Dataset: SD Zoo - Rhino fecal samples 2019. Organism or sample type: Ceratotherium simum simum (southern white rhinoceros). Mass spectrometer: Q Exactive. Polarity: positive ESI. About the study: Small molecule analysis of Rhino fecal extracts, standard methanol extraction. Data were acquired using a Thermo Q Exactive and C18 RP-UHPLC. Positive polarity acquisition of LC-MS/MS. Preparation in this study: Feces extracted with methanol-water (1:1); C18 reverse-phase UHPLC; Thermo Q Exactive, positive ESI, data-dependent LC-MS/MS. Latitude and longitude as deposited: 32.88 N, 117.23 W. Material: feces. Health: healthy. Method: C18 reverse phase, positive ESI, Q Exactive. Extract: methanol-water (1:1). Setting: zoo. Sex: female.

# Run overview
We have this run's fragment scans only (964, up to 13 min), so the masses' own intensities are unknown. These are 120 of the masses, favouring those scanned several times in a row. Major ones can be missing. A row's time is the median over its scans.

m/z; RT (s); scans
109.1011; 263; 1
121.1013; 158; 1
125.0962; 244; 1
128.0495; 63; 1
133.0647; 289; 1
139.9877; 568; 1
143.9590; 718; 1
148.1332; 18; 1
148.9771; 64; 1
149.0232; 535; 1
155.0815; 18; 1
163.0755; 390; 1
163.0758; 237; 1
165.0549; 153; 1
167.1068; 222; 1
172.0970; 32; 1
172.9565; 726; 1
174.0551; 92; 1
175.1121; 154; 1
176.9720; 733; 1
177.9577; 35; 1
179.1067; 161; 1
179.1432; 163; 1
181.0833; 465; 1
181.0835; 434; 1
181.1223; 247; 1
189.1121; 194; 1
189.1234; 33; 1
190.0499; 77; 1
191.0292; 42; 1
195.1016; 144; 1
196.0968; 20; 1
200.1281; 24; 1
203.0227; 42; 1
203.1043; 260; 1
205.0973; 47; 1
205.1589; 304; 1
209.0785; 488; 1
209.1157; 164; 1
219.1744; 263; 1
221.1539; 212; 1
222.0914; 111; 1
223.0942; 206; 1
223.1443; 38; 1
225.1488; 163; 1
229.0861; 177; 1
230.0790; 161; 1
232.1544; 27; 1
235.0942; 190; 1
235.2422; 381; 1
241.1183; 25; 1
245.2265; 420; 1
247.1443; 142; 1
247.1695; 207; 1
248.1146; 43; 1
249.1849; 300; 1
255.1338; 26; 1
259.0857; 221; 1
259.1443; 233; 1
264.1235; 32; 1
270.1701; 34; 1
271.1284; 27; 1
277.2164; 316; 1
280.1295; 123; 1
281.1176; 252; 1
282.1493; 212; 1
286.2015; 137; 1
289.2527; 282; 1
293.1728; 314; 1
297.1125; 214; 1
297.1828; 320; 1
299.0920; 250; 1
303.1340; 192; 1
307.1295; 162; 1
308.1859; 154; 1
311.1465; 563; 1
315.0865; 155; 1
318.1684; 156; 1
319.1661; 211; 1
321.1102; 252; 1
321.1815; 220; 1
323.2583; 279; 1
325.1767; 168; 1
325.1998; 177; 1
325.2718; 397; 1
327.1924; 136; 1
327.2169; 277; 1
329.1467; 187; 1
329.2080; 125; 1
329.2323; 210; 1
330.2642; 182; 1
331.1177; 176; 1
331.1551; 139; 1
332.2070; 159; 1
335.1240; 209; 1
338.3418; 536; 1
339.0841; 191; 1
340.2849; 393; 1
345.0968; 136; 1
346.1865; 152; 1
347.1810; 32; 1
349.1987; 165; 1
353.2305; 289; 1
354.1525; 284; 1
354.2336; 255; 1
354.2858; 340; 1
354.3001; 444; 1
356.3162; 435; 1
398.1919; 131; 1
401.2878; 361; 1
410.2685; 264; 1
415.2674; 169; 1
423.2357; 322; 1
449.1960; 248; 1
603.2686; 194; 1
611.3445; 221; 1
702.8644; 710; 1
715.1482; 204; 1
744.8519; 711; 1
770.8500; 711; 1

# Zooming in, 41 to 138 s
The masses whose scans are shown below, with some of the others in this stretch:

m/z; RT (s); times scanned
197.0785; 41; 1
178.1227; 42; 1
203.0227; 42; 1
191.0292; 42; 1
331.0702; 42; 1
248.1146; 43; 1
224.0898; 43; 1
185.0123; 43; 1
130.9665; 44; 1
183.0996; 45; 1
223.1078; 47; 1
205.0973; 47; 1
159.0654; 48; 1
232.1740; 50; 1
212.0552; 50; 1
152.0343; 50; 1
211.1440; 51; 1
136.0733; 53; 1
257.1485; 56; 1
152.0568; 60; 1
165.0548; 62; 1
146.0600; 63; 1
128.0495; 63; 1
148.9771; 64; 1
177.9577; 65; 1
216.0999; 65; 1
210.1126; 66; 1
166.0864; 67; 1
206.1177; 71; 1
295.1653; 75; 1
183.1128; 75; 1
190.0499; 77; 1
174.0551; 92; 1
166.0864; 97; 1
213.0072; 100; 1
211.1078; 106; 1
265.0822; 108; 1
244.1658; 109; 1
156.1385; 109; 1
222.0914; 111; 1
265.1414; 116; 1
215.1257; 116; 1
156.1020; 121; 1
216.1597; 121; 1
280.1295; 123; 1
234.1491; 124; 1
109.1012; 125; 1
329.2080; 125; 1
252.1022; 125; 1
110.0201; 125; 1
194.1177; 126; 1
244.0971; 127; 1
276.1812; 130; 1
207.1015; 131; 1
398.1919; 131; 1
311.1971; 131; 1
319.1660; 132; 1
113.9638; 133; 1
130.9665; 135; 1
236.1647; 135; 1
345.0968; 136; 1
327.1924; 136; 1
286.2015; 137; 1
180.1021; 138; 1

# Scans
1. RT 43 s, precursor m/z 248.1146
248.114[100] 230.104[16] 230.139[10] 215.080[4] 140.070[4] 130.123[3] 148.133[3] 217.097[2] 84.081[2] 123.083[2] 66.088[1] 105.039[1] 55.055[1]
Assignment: Mass differences fit H2O to 230.104. Small ions: 140.070 C7H10NO2+, 130.123 C7H16NO+, 84.081 C5H10N+, 55.055 C4H7+.

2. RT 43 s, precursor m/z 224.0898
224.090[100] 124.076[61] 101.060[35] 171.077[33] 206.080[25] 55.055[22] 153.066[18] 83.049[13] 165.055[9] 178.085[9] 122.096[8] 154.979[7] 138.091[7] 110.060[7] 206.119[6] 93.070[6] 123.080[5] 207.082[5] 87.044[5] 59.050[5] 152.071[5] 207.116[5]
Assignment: Tentative composition C9H15NNaO4+. This ion alone may not settle the call.
Annotated peaks: m/z 55.055 C4H7+; m/z 59.050 C3H7O+; m/z 83.049 C5H7O+; m/z 87.044 C4H7O2+; m/z 93.070 C7H9+; m/z 101.060 C5H9O2+; m/z 110.060 C6H8NO+; m/z 122.096 C8H12N+; m/z 123.080 C8H11O+; m/z 124.076 C7H10NO+; m/z 138.091 C8H12NO+ (CH3NaO3 lost); m/z 152.071 C8H10NO2+; m/z 165.055 C9H9O3+; m/z 206.080 C9H13NNaO3+ (H2O lost); m/z 224.090 C9H15NNaO4+ precursor

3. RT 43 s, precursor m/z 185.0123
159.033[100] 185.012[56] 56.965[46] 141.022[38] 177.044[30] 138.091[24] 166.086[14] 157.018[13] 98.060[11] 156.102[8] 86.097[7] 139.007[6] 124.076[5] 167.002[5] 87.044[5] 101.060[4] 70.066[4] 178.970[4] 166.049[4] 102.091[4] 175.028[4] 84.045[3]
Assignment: Probably not a sample metabolite as such: calcium adduct ion, CaC6H9O4+.

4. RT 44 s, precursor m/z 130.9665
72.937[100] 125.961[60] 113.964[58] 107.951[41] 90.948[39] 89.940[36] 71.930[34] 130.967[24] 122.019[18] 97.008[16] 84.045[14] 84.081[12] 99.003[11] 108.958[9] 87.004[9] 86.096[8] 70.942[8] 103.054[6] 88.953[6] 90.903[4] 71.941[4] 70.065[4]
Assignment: Reads as inorganic or metal-containing ion.

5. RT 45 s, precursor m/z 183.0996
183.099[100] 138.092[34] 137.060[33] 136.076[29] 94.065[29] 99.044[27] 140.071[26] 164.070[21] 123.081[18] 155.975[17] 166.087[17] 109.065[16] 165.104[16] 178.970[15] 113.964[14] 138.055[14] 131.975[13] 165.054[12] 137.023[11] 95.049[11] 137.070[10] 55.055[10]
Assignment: Small ions: 140.071 C7H10NO2+, 138.092 C8H12NO+, 138.055 C7H8NO2+, 137.060 C8H9O2+, 136.076 C8H10NO+, 109.065 C7H9O+, 55.055 C4H7+. Often a marker: 136.076 (tyrosine immonium); isomers are possible.

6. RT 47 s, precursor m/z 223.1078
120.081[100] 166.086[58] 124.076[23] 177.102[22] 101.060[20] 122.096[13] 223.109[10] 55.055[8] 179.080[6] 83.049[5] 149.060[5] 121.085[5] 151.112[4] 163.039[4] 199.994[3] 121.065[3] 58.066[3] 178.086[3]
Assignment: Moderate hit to Glycyl-L-phenylalanine, NCC(=O)NC(Cc1ccccc1)C(=O)O; C11H14N2O3 as [M+H]+. The formula is firmer than the structure.
Annotated peaks: m/z 58.066 C3H8N+; m/z 120.081 C8H10N+; m/z 149.060 C9H9O2+ (C2H6N2O lost); m/z 166.086 C9H12NO2+ (C2H3NO lost); m/z 177.102 C10H13N2O+ (CH2O2 lost); m/z 223.109 C11H15N2O3+ precursor

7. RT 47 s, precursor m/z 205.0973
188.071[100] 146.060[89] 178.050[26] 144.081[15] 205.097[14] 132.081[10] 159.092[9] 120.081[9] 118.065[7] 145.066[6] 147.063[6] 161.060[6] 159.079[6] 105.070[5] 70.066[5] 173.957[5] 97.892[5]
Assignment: [M+H]+ of C11H12N2O2. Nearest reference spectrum Tryptophan, NC(Cc1c[nH]c2ccccc12)C(=O)O; the fit is partial, so an isomer is as likely. The spectrum does not separate it from O=C(O)CNCc1c[nH]c2ccccc12.
Annotated peaks: m/z 118.065 C8H8N+ (C3H5NO2 lost); m/z 132.081 C9H10N+ (C2H3NO2 lost); m/z 144.081 C10H10N+ (CH3NO2 lost); m/z 146.060 C9H8NO+ (C2H5NO lost); m/z 159.092 C10H11N2+ (CH2O2 lost); m/z 188.071 C11H10NO2+ (NH3 lost); m/z 205.097 C11H13N2O2+ precursor

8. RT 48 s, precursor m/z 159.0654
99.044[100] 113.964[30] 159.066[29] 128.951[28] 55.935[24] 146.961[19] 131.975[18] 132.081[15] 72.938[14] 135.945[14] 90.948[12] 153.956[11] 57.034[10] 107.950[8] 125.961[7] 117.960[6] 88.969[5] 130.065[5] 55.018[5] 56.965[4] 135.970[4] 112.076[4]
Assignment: Tentative composition C7H11O4+. Some main peaks are unassigned, so the spectrum may be mixed.

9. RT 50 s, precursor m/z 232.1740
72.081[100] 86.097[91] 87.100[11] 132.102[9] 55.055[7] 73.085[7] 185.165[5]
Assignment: Tentatively ValylIsoleucine, CCC(C)C(NC(=O)C(N)C(C)C)C(=O)O or a related isomer (C11H22N2O3, [M+H]+). Class: Carboxylic acids and derivatives. The selected precursor is its M+1 isotope peak.

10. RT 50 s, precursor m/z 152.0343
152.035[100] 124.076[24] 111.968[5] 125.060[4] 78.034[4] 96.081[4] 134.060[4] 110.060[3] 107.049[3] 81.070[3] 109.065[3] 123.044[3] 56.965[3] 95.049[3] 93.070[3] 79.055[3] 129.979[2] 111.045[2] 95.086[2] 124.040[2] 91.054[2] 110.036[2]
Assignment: Mass differences fit C2H2O3 to 78.034. Small ions: 78.034 C5H4N+.

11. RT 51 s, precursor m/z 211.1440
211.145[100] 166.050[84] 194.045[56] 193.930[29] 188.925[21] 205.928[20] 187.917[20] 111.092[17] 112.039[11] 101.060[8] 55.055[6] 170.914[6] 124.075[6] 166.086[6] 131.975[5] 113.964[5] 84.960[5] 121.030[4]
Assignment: Tentative composition C11H19N2O2+. This ion alone may not settle the call. Some main peaks are unassigned, so the spectrum may be mixed.

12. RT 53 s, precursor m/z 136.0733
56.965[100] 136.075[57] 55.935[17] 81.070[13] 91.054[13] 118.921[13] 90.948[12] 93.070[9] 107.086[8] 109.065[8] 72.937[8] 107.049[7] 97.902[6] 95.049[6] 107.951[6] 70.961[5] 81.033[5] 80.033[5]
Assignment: Reads as inorganic or metal-containing ion.

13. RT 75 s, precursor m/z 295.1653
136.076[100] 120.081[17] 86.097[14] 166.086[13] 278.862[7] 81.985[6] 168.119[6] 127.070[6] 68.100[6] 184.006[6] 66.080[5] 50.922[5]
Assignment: Tentative composition C15H23N2O4+. This spectrum alone may not be enough to confirm it.
Annotated peaks: m/z 86.097 C5H12N+; m/z 120.081 C8H10N+; m/z 136.076 C8H10NO+; m/z 166.086 C9H12NO2+

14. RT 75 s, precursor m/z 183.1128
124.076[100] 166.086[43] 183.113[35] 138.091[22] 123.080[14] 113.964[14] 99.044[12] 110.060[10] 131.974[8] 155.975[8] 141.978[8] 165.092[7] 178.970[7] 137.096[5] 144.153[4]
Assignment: Composition C9H15N2O2+; not identified further.
Annotated peaks: m/z 99.044 C5H7O2+ (C4H8N2 lost); m/z 110.060 C6H8NO+ (C3H7NO lost); m/z 123.080 C8H11O+ (CH4N2O lost); m/z 124.076 C7H10NO+ (C2H5NO lost); m/z 138.091 C8H12NO+ (CH3NO lost); m/z 166.086 C9H12NO2+ (NH3 lost); m/z 183.113 C9H15N2O2+ precursor

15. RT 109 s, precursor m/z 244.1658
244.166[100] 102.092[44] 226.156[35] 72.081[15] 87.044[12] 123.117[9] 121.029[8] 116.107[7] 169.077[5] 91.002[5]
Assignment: Tentative composition C11H22N3O3+.
Annotated peaks: m/z 72.081 C4H10N+; m/z 87.044 C4H7O2+; m/z 102.092 C5H12NO+; m/z 116.107 C6H14NO+; m/z 121.029 C7H5O2+; m/z 123.117 C9H15+; m/z 226.156 C11H20N3O2+ (H2O lost); m/z 244.166 C11H22N3O3+ precursor

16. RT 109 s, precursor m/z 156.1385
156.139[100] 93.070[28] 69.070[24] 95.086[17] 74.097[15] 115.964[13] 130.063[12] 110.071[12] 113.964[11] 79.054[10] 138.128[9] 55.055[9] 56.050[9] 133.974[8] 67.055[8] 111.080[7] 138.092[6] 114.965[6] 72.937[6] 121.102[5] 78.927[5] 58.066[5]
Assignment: Composition C9H18NO+; not identified further.
Ranked candidates for C9H19NO2 [M+H-H2O]+: 0.39 9-aminononanoic acid, NCCCCCCCCC(=O)O; 0.61 something else
Annotated peaks: m/z 55.055 C4H7+; m/z 56.050 C3H6N+; m/z 58.066 C3H8N+ (C6H10O lost); m/z 67.055 C5H7+ (C4H11NO lost); m/z 69.070 C5H9+ (C4H9NO lost); m/z 74.097 C4H12N+ (C5H6O lost); m/z 79.054 C6H7+; m/z 93.070 C7H9+; m/z 95.086 C7H11+ (C2H7NO lost); m/z 111.080 C7H11O+ (C2H7N lost); m/z 138.128 C9H16N+ (H2O lost); m/z 156.139 C9H18NO+ precursor

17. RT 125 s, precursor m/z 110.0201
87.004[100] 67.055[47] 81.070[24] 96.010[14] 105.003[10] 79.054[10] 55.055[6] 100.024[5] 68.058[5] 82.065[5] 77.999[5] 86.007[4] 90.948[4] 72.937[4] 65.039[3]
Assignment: Reads as inorganic or metal-containing ion. This scan alone may not settle the call.

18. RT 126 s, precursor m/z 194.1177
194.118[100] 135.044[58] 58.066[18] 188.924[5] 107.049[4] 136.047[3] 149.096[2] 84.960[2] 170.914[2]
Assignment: [M]+ of C11H16NO2; best candidate, uncertain: (4-carboxyphenyl)methyl-trimethylazanium, C[N+](C)(C)Cc1ccc(C(=O)O)cc1.
Ranked candidates for C11H16NO2 [M]+: 0.56 (4-carboxyphenyl)methyl-trimethylazanium, C[N+](C)(C)Cc1ccc(C(=O)O)cc1; 0.06 (3-carboxyphenyl)methyl-trimethylazanium, C[N+](C)(C)Cc1cccc(C(=O)O)c1; 0.38 something else
Annotated peaks: m/z 58.066 C3H8N+; m/z 107.049 C7H7O+ (C4H9NO lost); m/z 135.044 C8H7O2+ (C3H9N lost); m/z 194.118 C11H16NO2+ precursor

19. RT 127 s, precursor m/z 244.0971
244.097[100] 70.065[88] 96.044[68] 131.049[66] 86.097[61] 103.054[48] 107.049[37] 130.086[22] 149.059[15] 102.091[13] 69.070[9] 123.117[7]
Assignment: Tentative composition C14H14NO3+.
Annotated peaks: m/z 69.070 C5H9+; m/z 70.065 C4H8N+; m/z 96.044 C5H6NO+; m/z 103.054 C8H7+; m/z 107.049 C7H7O+; m/z 131.049 C9H7O+; m/z 149.059 C9H9O2+ (C5H5NO lost); m/z 244.097 C14H14NO3+ precursor

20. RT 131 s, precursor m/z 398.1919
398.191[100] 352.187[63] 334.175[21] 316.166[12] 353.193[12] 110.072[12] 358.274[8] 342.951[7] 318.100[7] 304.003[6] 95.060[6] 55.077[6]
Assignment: Ranked ion formulas (unconfirmed): C18H28N3O7+ 0.38. Mass differences fit CH2O2 to 352.187, CH2O2 + H2O to 334.175. Small ions: 110.072 C5H8N3+, 95.060 C5H7N2+. Often a marker: 110.072 (histidine immonium); isomers are possible.

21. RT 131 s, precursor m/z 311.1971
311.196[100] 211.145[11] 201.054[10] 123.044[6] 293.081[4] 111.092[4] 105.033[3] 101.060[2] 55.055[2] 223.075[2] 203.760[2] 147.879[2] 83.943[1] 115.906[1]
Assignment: Tentative composition C16H27N2O4+. This ion alone may not settle the call.
Annotated peaks: m/z 55.055 C4H7+; m/z 101.060 C5H9O2+; m/z 105.033 C7H5O+; m/z 111.092 C6H11N2+; m/z 123.044 C7H7O2+; m/z 211.145 C11H19N2O2+; m/z 311.196 C16H27N2O4+ precursor

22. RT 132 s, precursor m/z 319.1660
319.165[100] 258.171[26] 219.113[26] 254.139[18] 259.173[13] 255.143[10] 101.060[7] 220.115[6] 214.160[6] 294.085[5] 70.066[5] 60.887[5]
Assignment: Small ions: 101.060 C5H9O2+, 70.066 C4H8N+. Often a marker: 70.066 (proline immonium); isomers are possible.

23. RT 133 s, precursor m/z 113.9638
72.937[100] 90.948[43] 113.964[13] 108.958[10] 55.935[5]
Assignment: Probably not a sample metabolite as such: iron adduct ion, FeC2H4NO+.

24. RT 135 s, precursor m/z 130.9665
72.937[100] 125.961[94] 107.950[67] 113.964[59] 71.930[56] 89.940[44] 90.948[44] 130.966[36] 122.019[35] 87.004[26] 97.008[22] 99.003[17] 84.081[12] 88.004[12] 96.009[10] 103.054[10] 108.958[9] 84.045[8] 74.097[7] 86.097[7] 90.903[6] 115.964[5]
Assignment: Probably not a sample metabolite as such: iron adduct ion, FeC2H5NO2+.

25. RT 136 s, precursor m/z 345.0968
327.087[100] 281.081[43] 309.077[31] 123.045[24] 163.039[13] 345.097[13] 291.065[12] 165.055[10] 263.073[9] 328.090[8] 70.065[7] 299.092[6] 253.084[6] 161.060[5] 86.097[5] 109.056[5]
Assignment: Composition C18H17O7+; not identified further.
Annotated peaks: m/z 123.045 C7H7O2+; m/z 161.060 C10H9O2+; m/z 163.039 C9H7O3+; m/z 165.055 C9H9O3+; m/z 281.081 C17H13O4+ (CH2O2 + H2O lost); m/z 291.065 C18H11O4+ (3 H2O lost); m/z 299.092 C17H15O5+ (CH2O2 lost); m/z 309.077 C18H13O5+ (2 H2O lost); m/z 327.087 C18H15O6+ (H2O lost); m/z 345.097 C18H17O7+ precursor

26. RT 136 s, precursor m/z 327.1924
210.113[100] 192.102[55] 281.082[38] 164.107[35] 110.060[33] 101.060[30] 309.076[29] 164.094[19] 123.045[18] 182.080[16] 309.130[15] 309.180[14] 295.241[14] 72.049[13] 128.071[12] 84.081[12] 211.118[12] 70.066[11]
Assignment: Small ions: 164.107 C10H14NO+, 128.071 C6H10NO2+, 123.045 C7H7O2+, 110.060 C6H8NO+, 101.060 C5H9O2+, 84.081 C5H10N+, 70.066 C4H8N+.

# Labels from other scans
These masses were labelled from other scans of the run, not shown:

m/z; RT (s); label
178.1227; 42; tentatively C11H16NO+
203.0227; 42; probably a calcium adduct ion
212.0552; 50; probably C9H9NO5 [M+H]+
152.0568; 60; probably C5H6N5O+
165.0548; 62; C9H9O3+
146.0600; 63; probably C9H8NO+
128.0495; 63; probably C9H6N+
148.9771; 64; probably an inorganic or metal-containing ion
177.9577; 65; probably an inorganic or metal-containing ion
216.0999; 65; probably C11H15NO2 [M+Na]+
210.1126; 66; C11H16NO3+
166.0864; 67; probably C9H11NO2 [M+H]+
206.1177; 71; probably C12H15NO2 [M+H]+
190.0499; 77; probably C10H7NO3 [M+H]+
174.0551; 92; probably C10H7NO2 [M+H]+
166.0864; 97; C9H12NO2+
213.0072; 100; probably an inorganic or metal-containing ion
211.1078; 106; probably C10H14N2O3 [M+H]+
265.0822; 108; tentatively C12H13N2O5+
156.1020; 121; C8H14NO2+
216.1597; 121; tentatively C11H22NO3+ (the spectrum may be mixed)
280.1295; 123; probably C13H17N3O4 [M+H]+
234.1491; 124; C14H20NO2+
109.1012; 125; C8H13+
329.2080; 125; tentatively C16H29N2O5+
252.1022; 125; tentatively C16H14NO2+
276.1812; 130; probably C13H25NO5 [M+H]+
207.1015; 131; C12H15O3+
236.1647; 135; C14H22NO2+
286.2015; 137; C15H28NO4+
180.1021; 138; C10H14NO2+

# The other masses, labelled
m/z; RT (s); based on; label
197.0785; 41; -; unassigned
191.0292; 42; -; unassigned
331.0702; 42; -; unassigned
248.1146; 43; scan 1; unassigned
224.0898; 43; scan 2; tentatively C9H15NNaO4+
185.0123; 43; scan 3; probably a calcium adduct ion
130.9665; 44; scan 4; probably an inorganic or metal-containing ion
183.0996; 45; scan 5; unassigned
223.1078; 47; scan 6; tentatively Glycyl-L-phenylalanine or an isomer, C11H14N2O3 [M+H]+
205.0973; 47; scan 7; tentatively Tryptophan or an isomer, C11H12N2O2 [M+H]+
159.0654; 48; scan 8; tentatively C7H11O4+ (the spectrum may be mixed)
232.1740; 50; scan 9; perhaps an isotope peak of C11H23N2O3+
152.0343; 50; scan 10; unassigned
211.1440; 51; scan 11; tentatively C11H19N2O2+ (the spectrum may be mixed)
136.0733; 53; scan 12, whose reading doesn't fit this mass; unassigned
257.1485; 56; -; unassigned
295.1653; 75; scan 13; tentatively C15H23N2O4+
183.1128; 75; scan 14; C9H15N2O2+
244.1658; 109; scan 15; tentatively C11H22N3O3+
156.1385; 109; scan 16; C9H18NO+
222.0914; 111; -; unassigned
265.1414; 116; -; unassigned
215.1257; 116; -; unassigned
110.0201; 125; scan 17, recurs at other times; probably an inorganic or metal-containing ion (perhaps background, or a peak's tail)
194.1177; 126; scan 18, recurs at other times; tentatively (4-carboxyphenyl)methyl-trimethylazanium, C11H16NO2 [M]+, usually a lab contaminant (perhaps background, or a peak's tail)
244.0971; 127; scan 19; tentatively C14H14NO3+
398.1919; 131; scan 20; unassigned
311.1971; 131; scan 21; tentatively C16H27N2O4+
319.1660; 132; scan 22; unassigned
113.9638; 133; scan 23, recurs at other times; probably an iron adduct ion (perhaps background, or a peak's tail)
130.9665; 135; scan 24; probably an iron adduct ion
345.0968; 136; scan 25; C18H17O7+
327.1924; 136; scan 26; unassigned